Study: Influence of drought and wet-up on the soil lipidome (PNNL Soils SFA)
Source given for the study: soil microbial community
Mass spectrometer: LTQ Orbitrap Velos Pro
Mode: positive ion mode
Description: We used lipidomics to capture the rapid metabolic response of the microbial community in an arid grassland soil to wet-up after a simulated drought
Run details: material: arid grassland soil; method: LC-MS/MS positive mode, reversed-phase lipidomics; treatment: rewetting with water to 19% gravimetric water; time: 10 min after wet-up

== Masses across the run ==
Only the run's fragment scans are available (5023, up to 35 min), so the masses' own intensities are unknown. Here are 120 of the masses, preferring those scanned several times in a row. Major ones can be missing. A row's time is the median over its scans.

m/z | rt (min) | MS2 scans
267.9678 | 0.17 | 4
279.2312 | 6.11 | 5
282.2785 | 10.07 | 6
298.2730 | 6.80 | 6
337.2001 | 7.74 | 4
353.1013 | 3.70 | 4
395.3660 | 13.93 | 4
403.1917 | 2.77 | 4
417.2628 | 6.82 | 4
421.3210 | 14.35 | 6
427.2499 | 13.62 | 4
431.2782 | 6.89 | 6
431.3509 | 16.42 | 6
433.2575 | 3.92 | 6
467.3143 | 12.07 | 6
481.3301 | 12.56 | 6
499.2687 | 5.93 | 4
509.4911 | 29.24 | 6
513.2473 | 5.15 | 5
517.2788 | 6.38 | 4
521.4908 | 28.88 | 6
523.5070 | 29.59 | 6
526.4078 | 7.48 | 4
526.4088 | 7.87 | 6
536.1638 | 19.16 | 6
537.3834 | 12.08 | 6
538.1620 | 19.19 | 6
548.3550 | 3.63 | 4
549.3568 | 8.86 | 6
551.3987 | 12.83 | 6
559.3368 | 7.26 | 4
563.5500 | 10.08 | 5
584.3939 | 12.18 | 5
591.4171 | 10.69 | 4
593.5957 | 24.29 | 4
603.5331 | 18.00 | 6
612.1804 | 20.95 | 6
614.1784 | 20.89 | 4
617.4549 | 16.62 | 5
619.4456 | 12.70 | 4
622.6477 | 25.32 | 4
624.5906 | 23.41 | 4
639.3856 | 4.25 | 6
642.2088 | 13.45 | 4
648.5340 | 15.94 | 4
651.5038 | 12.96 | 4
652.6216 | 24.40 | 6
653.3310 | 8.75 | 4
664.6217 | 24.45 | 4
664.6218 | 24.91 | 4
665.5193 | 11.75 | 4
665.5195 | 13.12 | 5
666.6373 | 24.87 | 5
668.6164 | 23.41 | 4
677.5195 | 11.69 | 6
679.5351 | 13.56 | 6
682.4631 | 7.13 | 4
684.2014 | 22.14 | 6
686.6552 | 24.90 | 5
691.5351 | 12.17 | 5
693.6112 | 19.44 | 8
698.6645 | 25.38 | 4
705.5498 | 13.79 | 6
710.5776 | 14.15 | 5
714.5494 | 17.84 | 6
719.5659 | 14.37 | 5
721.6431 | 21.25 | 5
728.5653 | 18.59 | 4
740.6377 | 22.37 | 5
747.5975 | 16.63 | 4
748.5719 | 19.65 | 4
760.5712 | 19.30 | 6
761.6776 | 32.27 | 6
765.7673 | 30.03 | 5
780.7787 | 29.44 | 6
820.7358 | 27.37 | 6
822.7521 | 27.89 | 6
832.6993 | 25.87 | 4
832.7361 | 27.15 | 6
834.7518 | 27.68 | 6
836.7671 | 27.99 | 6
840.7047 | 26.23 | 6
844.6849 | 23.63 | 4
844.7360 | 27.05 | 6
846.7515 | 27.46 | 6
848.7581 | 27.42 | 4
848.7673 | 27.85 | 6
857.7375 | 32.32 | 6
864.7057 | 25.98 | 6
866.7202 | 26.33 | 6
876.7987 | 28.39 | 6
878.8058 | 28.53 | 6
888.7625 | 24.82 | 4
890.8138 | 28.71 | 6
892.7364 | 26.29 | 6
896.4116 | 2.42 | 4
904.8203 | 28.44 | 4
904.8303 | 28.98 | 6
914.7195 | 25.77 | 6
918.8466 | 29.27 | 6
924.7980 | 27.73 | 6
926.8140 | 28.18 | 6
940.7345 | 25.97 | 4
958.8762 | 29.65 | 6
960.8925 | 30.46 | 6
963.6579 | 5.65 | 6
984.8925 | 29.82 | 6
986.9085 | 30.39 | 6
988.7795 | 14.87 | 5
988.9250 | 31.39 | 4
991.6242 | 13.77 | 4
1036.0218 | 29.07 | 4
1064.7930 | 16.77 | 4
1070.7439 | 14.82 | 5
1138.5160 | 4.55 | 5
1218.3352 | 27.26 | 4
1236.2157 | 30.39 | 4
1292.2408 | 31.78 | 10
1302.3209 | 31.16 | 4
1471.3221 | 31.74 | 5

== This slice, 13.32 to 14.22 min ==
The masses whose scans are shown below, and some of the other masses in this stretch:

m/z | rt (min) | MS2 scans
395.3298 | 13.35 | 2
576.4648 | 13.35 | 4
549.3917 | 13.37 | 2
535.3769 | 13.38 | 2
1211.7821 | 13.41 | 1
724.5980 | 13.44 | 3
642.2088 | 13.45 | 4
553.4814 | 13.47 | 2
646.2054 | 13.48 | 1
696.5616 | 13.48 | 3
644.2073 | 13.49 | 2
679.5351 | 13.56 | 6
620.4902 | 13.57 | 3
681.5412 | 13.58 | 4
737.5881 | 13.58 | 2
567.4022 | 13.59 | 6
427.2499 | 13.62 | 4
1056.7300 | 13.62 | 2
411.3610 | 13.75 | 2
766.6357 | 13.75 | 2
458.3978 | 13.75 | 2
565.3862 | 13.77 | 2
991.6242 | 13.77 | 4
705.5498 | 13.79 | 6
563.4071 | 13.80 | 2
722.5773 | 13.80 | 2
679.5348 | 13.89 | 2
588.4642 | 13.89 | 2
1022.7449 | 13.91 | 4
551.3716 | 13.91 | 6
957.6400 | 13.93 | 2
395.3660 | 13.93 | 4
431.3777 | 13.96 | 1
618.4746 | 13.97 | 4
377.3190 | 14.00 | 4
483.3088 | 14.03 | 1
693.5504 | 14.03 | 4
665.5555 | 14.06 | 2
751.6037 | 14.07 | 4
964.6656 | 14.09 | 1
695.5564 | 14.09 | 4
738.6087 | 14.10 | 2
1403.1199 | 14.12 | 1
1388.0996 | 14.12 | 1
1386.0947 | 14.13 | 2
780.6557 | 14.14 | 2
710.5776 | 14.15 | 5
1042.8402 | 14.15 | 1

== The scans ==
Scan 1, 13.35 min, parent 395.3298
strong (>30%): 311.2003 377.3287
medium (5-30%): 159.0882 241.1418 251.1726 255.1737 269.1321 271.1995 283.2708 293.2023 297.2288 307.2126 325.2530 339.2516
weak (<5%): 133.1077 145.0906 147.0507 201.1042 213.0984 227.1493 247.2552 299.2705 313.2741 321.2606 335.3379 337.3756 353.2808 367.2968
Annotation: Composition C28H43O+; not identified further. This scan alone may not settle the call. Much of the strong signal is not assigned to this ion.

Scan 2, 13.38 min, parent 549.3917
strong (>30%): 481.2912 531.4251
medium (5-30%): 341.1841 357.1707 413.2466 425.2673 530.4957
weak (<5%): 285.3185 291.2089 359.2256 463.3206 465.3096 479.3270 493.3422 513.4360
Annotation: Ion formula probably C36H53O4+. This scan alone may not settle the call. Much of the strong signal is not assigned to this ion.

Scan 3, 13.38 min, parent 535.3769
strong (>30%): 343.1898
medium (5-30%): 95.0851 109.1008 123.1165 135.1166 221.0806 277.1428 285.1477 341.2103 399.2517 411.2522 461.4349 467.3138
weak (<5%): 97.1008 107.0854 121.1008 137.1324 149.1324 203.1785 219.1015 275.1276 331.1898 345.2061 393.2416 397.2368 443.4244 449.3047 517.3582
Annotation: Ion formula probably C35H51O4+. Confidence 0.76. Class: Prenol lipids.
Peak assignments:
95.0851 = C7H11+
109.1008 = C8H13+
123.1165 = C9H15+
135.1166 = C10H15+
221.0806 = C12H13O4+
275.1276 = C16H19O4+
277.1428 = C16H21O4+
285.1477 = C18H21O3+
341.2103 = C22H29O3+
343.1898 = C21H27O4+
397.2368 = C25H33O4+
399.2517 = C25H35O4+
411.2522 = C26H35O4+
467.3138 = C30H43O4+

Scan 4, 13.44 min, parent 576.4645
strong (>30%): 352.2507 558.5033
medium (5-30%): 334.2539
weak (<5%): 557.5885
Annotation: Ion formula probably C32H66NO5S+. Confidence 0.76.
Possible structures for C32H65NO5S [M+H]+ (probability):
Sulfobacin B, CC(C)CCCCCCCCCCCC(=O)NC(CS(=O)(=O)O)C(O)CCCCCCCCCCCC(C)C 15%
something else 85%
Peak assignments:
352.2507 = C17H38NO4S+

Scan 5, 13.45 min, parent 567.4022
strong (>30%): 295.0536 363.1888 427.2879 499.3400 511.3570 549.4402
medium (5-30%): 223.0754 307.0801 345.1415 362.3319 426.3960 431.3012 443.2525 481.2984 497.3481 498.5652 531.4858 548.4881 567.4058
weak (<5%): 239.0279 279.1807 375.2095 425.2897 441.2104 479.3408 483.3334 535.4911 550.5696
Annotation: Ion formula probably C36H55O5+.

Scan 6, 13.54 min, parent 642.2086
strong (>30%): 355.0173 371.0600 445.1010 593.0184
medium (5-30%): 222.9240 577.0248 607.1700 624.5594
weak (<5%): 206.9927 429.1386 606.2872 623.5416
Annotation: Reads as siloxane background ion. This scan alone may not settle the call. Confidence 0.93.

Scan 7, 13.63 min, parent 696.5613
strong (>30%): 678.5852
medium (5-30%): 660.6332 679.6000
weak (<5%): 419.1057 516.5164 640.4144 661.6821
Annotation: Reads as inorganic or metal-containing ion. Confidence 0.65.

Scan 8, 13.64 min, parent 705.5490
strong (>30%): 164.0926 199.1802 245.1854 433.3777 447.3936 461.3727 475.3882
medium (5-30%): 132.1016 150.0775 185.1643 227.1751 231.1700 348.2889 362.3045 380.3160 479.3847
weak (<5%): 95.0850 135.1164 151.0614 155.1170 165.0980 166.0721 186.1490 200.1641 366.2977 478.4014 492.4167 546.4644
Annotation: Low-mass fragments fit 164.0926 C7H10N5+, 132.1016 C6H14NO2+. Formula: undetermined. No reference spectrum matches.

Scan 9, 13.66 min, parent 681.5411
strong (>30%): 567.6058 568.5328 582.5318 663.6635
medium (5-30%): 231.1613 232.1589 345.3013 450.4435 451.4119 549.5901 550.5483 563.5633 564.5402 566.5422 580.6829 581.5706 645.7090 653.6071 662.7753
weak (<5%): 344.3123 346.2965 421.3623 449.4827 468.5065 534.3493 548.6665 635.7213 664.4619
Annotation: Reads as inorganic or metal-containing ion. Confidence 0.65.

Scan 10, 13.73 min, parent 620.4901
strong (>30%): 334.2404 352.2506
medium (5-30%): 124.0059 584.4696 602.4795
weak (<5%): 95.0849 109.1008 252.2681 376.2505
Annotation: [M+H]+ of C34H69NO6S; a weak lead is Sulfobacin A, CC(C)CCCCCCCCCCCC(O)CC(=O)NC(CS(=O)(=O)O)C(O)CCCCCCCCCCCC(C)C or something close to it. Confidence 0.53. Class: Fatty Acyls.
Peak assignments:
124.0059 = C2H6NO3S+
334.2404 = C17H36NO3S+
352.2506 = C17H38NO4S+
584.4696 = C34H66NO4S+
602.4795 = C34H68NO5S+

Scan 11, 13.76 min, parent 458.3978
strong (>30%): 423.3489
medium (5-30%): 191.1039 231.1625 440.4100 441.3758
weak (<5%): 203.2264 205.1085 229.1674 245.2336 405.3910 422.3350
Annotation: Composition C30H52NO2+; not identified further. This scan alone may not settle the call.

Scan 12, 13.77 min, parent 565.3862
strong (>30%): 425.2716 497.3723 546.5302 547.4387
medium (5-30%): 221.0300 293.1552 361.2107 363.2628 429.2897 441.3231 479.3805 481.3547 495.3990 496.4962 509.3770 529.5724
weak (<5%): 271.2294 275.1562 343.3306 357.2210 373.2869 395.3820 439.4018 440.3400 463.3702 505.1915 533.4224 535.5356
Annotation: Composition C36H53O5+; not identified further. This scan alone may not settle the call. Much of the strong signal is not assigned to this ion.

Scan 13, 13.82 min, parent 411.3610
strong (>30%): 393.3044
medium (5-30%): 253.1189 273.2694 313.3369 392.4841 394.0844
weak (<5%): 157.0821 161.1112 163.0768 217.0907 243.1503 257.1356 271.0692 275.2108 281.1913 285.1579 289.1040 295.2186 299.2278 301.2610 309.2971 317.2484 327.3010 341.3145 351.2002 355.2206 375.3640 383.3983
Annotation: Ion formula probably C29H47O+. This scan alone may not settle the call. Much of the strong signal is not assigned to this ion.

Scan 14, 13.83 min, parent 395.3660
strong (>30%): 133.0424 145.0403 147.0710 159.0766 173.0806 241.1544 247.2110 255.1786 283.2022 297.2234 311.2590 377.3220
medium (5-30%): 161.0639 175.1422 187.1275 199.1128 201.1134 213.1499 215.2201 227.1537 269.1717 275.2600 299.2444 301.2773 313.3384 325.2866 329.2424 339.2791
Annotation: Ion formula probably C29H47+. This scan alone may not settle the call. Much of the strong signal is not assigned to this ion.

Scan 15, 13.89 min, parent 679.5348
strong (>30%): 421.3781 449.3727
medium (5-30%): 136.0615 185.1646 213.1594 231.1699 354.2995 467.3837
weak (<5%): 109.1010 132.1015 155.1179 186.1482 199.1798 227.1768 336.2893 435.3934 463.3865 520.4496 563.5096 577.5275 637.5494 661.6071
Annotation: Low-mass fragments fit 136.0615 C5H6N5+. Ranked ion formulas (unconfirmed): C36H76N2O7P+, score 0.19. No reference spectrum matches.

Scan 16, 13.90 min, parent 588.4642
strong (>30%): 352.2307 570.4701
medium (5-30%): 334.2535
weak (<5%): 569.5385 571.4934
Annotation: Composition C33H66NO5S+; not identified further. This scan alone may not settle the call.

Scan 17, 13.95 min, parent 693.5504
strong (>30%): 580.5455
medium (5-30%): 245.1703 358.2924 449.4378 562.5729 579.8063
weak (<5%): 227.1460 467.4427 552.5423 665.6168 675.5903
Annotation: Reads as inorganic or metal-containing ion. Confidence 0.65.

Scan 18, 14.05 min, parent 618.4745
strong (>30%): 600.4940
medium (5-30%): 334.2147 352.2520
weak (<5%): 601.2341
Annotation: Composition C34H68NO6S+; not identified further. This scan alone may not settle the call. Much of the strong signal is not assigned to this ion.

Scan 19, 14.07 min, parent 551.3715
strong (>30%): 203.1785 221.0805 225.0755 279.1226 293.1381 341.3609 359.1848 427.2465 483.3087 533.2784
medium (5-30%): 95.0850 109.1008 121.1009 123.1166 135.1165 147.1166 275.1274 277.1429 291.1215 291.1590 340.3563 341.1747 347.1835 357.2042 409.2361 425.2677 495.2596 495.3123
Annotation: Ion formula probably C35H51O5+. Confidence 0.72. Class: Prenol lipids.
Possible structures for C35H50O5 [M+H]+ (probability):
CC(C)=CCCC1(C)C(CC=C(C)C)CC2(CC=C(C)C)C(=O)C1(C(=O)C(C)C)C(=O)C1=C2OC(C)(C)C2OC12 (in silico) 6%
CC(C)=CCCC(C)=CCC12CC3C(C4OC4(C)C)C(CC=C(C)C)(C1=O)C(=O)C(C(=O)C(C)C)(C2=O)C3(C)C 4%
something else 90%
Peak assignments:
95.0850 = C7H11+
109.1008 = C8H13+
121.1009 = C9H13+
123.1166 = C9H15+
135.1165 = C10H15+
147.1166 = C11H15+
203.1785 = C15H23+
221.0805 = C12H13O4+
225.0755 = C11H13O5+
275.1274 = C16H19O4+
277.1429 = C16H21O4+
279.1226 = C15H19O5+
291.1215 = C16H19O5+
291.1590 = C17H23O4+
293.1381 = C16H21O5+
341.1747 = C21H25O4+
347.1835 = C20H27O5+
357.2042 = C22H29O4+
359.1848 = C21H27O5+
409.2361 = C26H33O4+
425.2677 = C27H37O4+
427.2465 = C26H35O5+
483.3087 = C30H43O5+

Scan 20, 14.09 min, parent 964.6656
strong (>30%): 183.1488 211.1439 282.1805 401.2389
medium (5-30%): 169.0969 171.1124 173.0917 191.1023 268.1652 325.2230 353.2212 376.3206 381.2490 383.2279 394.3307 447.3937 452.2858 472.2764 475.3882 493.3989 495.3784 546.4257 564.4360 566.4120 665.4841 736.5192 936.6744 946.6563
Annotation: [M+H]+ of C50H89N7O11; probably Peptidolipin NA, CCCCCCCCCCCCCCCCCC1CC(=O)NC(C(C)O)C(=O)NC(C(C)C)C(=O)NC(C)C(=O)N2CCCC2C(=O)NC(C(C)CC)C(=O)NC(C)C(=O)NC(C(C)O)C(=O)O1 or a near isomer. Confidence 0.75. Class: Peptidomimetics.
Peak assignments:
169.0969 = C8H13N2O2+
171.1124 = C8H15N2O2+
173.0917 = C7H13N2O3+
183.1488 = C10H19N2O+
191.1023 = C7H15N2O4+
211.1439 = C11H19N2O2+
268.1652 = C13H22N3O3+
282.1805 = C14H24N3O3+
325.2230 = C16H29N4O3+
353.2212 = C22H29N2O2+
376.3206 = C24H42NO2+
394.3307 = C24H44NO3+
447.3937 = C28H51N2O2+
472.2764 = C21H38N5O7+
475.3882 = C29H51N2O3+
546.4257 = C32H56N3O4+
566.4120 = C26H56N5O8+
936.6744 = C49H90N7O10+
946.6563 = C50H88N7O10+

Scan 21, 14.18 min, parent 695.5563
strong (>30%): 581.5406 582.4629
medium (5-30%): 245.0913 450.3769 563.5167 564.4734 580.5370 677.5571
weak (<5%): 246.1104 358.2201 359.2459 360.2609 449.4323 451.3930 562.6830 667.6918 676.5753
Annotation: Reads as inorganic or metal-containing ion. This scan alone may not settle the call. Confidence 0.78.

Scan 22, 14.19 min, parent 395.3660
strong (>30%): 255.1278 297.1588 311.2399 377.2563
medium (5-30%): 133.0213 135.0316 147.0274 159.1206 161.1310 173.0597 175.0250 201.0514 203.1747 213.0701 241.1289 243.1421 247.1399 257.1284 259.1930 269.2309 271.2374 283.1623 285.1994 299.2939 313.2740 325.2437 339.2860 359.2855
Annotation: Ion formula probably C29H47+. This scan alone may not settle the call. Much of the strong signal is not assigned to this ion.

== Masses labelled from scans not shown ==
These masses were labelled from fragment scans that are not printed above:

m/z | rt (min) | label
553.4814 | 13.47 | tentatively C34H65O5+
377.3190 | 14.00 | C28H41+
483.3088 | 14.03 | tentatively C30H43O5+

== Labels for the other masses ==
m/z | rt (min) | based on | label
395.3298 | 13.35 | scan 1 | probably C28H43O+ (the spectrum may be mixed)
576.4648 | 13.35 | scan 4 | tentatively C32H66NO5S+
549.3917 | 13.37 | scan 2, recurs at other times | tentatively C36H53O4+ (the spectrum may be mixed) (perhaps background, or a peak's tail)
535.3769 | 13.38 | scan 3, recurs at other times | tentatively C35H51O4+ (perhaps background, or a peak's tail)
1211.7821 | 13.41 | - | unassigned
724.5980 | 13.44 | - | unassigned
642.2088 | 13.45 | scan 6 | probably a siloxane background ion
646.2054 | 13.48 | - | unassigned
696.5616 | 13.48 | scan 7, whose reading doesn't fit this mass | unassigned
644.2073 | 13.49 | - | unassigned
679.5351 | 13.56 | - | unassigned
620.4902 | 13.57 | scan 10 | tentatively Sulfobacin A or an isomer, C34H69NO6S [M+H]+
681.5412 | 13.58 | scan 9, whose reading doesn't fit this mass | unassigned
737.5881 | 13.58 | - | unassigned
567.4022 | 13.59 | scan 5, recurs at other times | tentatively C36H55O5+ (perhaps background, or a peak's tail)
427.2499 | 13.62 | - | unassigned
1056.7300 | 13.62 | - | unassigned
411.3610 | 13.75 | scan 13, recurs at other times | tentatively C29H47O+ (the spectrum may be mixed) (perhaps background, or a peak's tail)
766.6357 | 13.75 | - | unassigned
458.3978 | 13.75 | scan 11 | probably C30H52NO2+
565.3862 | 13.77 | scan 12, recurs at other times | probably C36H53O5+ (the spectrum may be mixed) (perhaps background, or a peak's tail)
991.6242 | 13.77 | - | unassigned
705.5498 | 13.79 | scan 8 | unassigned
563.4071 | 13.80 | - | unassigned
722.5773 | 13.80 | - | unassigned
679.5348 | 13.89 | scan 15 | unassigned
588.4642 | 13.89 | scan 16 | probably C33H66NO5S+
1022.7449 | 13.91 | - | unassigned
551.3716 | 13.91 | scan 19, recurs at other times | tentatively C35H51O5+ (perhaps background, or a peak's tail)
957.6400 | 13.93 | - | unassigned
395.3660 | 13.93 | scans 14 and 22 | tentatively C29H47+ (the spectrum may be mixed)
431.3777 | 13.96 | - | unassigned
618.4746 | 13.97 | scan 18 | probably C34H68NO6S+ (the spectrum may be mixed)
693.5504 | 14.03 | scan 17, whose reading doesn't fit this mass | unassigned
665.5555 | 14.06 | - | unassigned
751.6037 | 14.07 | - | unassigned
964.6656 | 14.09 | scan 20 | likely Peptidolipin NA or an isomer, C50H89N7O11 [M+H]+
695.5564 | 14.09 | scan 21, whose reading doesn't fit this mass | unassigned
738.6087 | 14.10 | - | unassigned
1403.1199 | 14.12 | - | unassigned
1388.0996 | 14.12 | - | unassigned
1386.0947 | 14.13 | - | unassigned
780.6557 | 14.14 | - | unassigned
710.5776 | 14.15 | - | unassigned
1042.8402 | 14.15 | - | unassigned